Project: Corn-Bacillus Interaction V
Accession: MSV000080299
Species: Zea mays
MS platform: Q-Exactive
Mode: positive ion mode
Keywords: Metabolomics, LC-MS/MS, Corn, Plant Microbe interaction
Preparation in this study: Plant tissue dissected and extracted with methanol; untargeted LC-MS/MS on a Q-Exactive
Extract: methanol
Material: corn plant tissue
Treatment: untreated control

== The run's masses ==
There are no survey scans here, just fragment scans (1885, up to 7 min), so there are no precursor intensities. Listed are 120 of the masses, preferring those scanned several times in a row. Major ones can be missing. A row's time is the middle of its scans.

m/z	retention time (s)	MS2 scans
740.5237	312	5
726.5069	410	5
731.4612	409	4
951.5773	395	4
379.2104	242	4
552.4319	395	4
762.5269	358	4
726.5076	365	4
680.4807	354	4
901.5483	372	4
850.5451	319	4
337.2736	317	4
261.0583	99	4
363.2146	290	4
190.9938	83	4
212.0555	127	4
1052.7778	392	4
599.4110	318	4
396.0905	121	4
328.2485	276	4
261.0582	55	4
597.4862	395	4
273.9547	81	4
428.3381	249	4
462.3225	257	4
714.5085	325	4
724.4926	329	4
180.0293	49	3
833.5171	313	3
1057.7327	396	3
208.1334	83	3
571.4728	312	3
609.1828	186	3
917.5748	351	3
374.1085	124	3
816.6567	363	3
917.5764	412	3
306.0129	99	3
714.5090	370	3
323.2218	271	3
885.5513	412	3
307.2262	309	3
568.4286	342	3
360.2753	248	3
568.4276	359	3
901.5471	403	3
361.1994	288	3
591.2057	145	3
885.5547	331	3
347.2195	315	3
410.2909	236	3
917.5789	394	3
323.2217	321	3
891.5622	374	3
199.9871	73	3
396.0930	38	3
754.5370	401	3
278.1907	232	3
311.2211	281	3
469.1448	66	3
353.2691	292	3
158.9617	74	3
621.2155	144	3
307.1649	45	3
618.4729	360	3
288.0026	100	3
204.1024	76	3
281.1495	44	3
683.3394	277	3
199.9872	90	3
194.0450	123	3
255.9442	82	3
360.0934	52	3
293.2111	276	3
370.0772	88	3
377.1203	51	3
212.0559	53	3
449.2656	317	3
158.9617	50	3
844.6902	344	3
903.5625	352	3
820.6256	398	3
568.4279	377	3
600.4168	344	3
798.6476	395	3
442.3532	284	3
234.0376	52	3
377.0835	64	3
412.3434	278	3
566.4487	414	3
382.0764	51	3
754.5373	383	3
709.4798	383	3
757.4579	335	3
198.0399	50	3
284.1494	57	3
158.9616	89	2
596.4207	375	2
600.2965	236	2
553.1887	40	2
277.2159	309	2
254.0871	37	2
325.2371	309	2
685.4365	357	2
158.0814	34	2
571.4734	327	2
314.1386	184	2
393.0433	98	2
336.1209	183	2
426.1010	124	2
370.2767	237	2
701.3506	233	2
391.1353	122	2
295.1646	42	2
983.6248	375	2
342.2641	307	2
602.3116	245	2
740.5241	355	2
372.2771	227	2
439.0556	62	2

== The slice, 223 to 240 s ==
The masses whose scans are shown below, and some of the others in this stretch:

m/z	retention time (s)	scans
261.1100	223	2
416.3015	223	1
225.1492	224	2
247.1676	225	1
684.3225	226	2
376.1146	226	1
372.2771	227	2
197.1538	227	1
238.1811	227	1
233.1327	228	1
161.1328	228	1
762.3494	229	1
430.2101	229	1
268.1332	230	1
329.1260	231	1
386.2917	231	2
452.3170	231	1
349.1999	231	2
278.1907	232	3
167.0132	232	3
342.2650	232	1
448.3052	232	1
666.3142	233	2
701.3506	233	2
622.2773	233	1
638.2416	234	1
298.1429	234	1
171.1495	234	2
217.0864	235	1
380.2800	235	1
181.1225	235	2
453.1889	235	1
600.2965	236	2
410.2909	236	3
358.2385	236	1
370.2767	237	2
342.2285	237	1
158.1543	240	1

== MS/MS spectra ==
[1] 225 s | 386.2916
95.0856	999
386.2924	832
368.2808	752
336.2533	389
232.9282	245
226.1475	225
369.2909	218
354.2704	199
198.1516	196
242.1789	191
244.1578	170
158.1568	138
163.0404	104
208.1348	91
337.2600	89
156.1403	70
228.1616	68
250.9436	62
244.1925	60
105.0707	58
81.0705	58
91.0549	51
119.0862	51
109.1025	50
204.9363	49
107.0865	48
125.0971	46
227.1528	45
Best ion formula, uncertain: C21H40NO5+. The call may need more than this one scan. Estimated probability 0.58.
Assigned peaks: m/z 386.2924 C21H40NO5+ (precursor); m/z 368.2808 C21H38NO4+ (H2O lost); m/z 336.2533 C20H34NO3+; m/z 244.1925 C13H26NO3+ (C8H14O2 lost); m/z 125.0971 C8H13O+; m/z 119.0862 C9H11+; m/z 107.0865 C8H11+; m/z 105.0707 C8H9+; m/z 95.0856 C7H11+; m/z 91.0549 C7H7+; m/z 81.0705 C6H9+

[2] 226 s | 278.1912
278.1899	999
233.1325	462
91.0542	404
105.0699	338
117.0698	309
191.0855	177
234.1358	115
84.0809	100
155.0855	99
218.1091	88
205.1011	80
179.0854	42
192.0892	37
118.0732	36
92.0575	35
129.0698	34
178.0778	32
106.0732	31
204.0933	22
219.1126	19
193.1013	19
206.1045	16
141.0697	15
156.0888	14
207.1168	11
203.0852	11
Putatively Amitriptyline (C20H23N, [M+H]+): CN(C)CCC=C1c2ccccc2CCc2ccccc21 Stereochemistry is not determined.
Assigned peaks: m/z 278.1899 C20H24N+ (precursor); m/z 233.1325 C18H17+ (C2H7N lost); m/z 218.1091 C17H14+•; m/z 207.1168 C16H15+ (*C=C1c2ccccc2CCc2ccccc21); m/z 205.1011 C16H13+ (*C=C1c2ccccc2CCc2ccccc21); m/z 193.1013 C15H13+ (C5H11N lost); m/z 191.0855 C15H11+ (C5H13N lost); m/z 179.0854 C14H11+ (C6H13N lost); m/z 155.0855 C12H11+ (C8H13N lost); m/z 141.0697 C11H9+ (C9H15N lost); m/z 129.0698 C10H9+ (C10H15N lost); m/z 117.0698 C9H9+ (C11H15N lost); m/z 105.0699 C8H9+ (C12H15N lost); m/z 91.0542 C7H7+ benzyl/tropylium; m/z 84.0809 C5H10N+ (C15H14 lost)

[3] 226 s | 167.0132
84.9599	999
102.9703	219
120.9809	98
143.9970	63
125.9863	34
Reads as inorganic or metal-containing ion. Estimated probability 0.80.

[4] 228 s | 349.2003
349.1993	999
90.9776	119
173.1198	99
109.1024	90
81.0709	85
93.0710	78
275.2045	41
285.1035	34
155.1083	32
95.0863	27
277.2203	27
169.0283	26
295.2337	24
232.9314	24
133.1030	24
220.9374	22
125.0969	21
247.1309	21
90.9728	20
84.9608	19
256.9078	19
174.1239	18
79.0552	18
Best ion formula, uncertain: C20H29O5+. This scan alone may not settle the call.

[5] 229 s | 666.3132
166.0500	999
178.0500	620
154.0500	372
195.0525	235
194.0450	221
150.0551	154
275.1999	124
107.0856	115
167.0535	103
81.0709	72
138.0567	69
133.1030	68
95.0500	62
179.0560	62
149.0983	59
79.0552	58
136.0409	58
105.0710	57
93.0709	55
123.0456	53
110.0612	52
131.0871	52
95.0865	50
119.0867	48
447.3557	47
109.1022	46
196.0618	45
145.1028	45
Small ions: 107.0856 C8H11+, 95.0865 C7H11+, 95.0500 C6H7O+, 93.0709 C7H9+, 81.0709 C6H9+, 79.0552 C6H7+. No formula scored well. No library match.

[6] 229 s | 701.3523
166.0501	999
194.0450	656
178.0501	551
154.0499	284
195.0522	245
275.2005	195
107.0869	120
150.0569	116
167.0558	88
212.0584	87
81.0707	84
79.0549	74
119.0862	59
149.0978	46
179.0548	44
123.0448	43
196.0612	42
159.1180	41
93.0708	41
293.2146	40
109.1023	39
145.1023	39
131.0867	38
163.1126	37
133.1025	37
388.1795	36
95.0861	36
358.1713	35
Formula candidates: C40H47F2N4O5+ 0.58. Top candidate: [M+H]+ of C40H46F2N4O5. If C40H47F2N4O5+: fragment formulas: 159.1180 C9H16FO+, 154.0499 C7H8NO3+, 150.0569 C5H9FNO3+, 149.0978 C7H14FO2+, 107.0869 C5H12FO+, 81.0707 C6H9+. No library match.

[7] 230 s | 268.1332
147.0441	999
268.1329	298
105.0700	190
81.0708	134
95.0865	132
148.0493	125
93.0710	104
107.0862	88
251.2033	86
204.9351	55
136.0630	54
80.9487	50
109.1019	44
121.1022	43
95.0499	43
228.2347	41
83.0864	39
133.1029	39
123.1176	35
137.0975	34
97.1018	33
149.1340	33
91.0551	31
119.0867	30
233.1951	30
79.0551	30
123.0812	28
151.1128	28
The ion is C17H18NO2+. Estimated probability 1.00.
Assigned peaks: m/z 268.1329 C17H18NO2+ (precursor); m/z 147.0441 C9H7O2+ (C8H11N lost); m/z 121.1022 C9H13+ (C8H5NO2 lost); m/z 109.1019 C8H13+ (C9H5NO2 lost); m/z 107.0862 C8H11+ (C9H7NO2 lost); m/z 105.0700 C8H9+ (C9H9NO2 lost); m/z 95.0865 C7H11+ (C10H7NO2 lost); m/z 95.0499 C6H7O+ (C11H11NO lost); m/z 93.0710 C7H9+ (C10H9NO2 lost); m/z 81.0708 C6H9+ (C11H9NO2 lost)

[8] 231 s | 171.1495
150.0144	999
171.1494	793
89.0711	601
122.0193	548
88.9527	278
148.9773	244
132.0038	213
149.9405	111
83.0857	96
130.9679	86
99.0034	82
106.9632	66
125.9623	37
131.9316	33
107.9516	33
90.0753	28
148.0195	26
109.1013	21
Best ion formula, uncertain: C9H19N2O+. The call may need more than this one scan. Much of the strong signal is not assigned to this ion.

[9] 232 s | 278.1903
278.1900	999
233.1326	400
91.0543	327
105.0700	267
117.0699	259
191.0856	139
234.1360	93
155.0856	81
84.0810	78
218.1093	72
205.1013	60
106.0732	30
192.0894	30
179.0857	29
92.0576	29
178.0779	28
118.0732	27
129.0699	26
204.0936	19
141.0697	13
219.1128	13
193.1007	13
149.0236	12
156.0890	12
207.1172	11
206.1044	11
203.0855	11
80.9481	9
C20H23N, seen as [M+H]+. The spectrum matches Amitriptyline, CN(C)CCC=C1c2ccccc2CCc2ccccc21 (MSI level 2).
Assigned peaks: m/z 278.1900 C20H24N+ (precursor); m/z 233.1326 C18H17+ (C2H7N lost); m/z 218.1093 C17H14+•; m/z 207.1172 C16H15+ (*C=C1c2ccccc2CCc2ccccc21); m/z 205.1013 C16H13+ (*C=C1c2ccccc2CCc2ccccc21); m/z 193.1007 C15H13+ (C5H11N lost); m/z 191.0856 C15H11+ (C5H13N lost); m/z 179.0857 C14H11+ (C6H13N lost); m/z 155.0856 C12H11+ (C8H13N lost); m/z 141.0697 C11H9+ (C9H15N lost); m/z 129.0699 C10H9+ (C10H15N lost); m/z 117.0699 C9H9+ (C11H15N lost); m/z 105.0700 C8H9+ (C12H15N lost); m/z 91.0543 C7H7+ benzyl/tropylium; m/z 84.0810 C5H10N+ (C15H14 lost)

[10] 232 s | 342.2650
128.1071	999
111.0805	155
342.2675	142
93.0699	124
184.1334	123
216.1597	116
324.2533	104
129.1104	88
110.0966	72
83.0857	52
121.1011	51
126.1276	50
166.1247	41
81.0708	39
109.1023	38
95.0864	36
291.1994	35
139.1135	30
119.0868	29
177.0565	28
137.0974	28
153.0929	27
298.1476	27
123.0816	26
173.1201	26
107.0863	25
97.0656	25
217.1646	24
Best ion formula, uncertain: C19H36NO4+. Estimated probability 0.86.
Assigned peaks: m/z 342.2675 C19H36NO4+ (precursor); m/z 324.2533 C19H34NO3+ (H2O lost); m/z 216.1597 C11H22NO3+ (C8H14O lost); m/z 184.1334 C10H18NO2+ (C9H18O2 lost); m/z 128.1071 C7H14NO+; m/z 126.1276 C8H16N+; m/z 121.1011 C9H13+; m/z 111.0805 C7H11O+; m/z 110.0966 C7H12N+; m/z 93.0699 C7H9+; m/z 83.0857 C6H11+

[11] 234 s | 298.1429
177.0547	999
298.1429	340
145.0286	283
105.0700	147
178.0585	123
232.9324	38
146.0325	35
The ion is C18H20NO3+. Estimated probability 1.00. Likely class: Cinnamic acids and derivatives.
Assigned peaks: m/z 298.1429 C18H20NO3+ (precursor); m/z 177.0547 C10H9O3+ (C8H11N lost); m/z 145.0286 C9H5O2+ (C9H15NO lost); m/z 105.0700 C8H9+ (C10H11NO3 lost)

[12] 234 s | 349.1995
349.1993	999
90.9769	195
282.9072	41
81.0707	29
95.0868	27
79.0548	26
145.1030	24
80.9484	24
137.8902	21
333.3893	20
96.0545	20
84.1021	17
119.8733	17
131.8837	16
Best ion formula, uncertain: C20H29O5+. This scan alone may not settle the call.

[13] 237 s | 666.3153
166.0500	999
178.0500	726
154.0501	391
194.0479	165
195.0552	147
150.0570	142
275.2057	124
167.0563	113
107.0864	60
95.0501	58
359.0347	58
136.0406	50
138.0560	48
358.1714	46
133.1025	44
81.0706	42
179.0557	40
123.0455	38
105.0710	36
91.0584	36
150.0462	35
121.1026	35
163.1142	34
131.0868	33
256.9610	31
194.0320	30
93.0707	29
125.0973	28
Small ions: 107.0864 C8H11+, 95.0501 C6H7O+. No formula scored well. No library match.

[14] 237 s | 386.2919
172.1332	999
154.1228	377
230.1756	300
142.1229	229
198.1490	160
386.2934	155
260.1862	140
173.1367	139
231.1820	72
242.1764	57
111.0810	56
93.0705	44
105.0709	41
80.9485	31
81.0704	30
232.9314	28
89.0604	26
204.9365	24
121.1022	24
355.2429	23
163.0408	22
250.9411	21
Best ion formula, uncertain: C21H40NO5+. Estimated probability 0.62.
Assigned peaks: m/z 386.2934 C21H40NO5+ (precursor); m/z 260.1862 C13H26NO4+ (C8H14O lost); m/z 242.1764 C13H24NO3+ (C8H16O2 lost); m/z 230.1756 C12H24NO3+ (C9H16O2 lost); m/z 198.1490 C11H20NO2+ (C10H20O3 lost); m/z 172.1332 C9H18NO2+; m/z 154.1228 C9H16NO+; m/z 142.1229 C8H16NO+; m/z 111.0810 C7H11O+; m/z 105.0709 C8H9+; m/z 93.0705 C7H9+

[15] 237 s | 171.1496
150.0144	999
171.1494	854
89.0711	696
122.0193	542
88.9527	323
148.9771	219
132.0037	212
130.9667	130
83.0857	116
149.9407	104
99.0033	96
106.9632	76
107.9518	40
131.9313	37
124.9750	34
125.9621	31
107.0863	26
Best ion formula, uncertain: C9H19N2O+. The call may need more than this one scan. Much of the strong signal is not assigned to this ion.

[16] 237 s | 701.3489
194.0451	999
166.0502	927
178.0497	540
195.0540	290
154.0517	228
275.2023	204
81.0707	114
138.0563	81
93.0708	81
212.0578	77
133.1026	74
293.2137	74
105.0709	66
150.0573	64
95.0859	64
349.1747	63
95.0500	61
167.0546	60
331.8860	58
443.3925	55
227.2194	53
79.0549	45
Small ions: 105.0709 C8H9+, 95.0859 C7H11+, 95.0500 C6H7O+, 93.0708 C7H9+, 81.0707 C6H9+. No formula scored well. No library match.

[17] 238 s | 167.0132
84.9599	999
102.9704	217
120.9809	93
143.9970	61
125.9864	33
Reads as inorganic or metal-containing ion. Estimated probability 0.80.

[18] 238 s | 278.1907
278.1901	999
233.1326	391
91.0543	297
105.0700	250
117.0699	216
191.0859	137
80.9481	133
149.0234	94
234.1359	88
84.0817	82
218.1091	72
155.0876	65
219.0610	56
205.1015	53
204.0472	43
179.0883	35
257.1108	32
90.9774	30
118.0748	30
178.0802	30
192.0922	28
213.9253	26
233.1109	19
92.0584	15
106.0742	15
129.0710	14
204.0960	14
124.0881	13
The ion is C20H24N+. Estimated probability 1.00.
Assigned peaks: m/z 278.1901 C20H24N+ (precursor); m/z 233.1326 C18H17+ (C2H7N lost); m/z 218.1091 C17H14+•; m/z 205.1015 C16H13+ (C4H11N lost); m/z 191.0859 C15H11+ (C5H13N lost); m/z 117.0699 C9H9+ (C11H15N lost); m/z 105.0700 C8H9+ (C12H15N lost); m/z 91.0543 C7H7+ (C13H17N lost); m/z 84.0817 C5H10N+ (C15H14 lost)

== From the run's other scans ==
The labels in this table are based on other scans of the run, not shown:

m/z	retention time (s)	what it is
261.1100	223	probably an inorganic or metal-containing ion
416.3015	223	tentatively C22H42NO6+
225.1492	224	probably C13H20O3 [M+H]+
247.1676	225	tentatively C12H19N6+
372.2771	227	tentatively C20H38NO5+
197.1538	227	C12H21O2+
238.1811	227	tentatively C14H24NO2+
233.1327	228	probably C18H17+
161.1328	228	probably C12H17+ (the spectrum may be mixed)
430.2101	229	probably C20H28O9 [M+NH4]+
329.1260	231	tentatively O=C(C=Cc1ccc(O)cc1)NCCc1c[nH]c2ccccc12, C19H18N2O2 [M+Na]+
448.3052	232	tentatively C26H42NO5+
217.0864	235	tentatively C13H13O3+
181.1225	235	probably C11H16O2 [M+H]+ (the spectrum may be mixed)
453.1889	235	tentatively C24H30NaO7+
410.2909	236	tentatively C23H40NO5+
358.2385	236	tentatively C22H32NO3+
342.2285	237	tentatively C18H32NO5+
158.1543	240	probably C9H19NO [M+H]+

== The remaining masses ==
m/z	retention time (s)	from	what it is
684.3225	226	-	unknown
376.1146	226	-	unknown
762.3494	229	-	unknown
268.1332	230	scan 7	C17H18NO2+
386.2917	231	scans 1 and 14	tentatively C21H40NO5+
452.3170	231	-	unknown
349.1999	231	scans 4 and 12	tentatively C20H29O5+
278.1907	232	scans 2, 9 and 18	putatively Amitriptyline, C20H23N [M+H]+
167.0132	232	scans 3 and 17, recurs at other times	probably an inorganic or metal-containing ion (perhaps background, or a peak's tail)
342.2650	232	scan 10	tentatively C19H36NO4+
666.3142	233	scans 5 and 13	unknown
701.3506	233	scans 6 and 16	unknown
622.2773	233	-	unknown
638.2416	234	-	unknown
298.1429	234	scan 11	C18H20NO3+
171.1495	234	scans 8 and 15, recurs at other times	tentatively C9H19N2O+ (the spectrum may be mixed) (perhaps background, or a peak's tail)
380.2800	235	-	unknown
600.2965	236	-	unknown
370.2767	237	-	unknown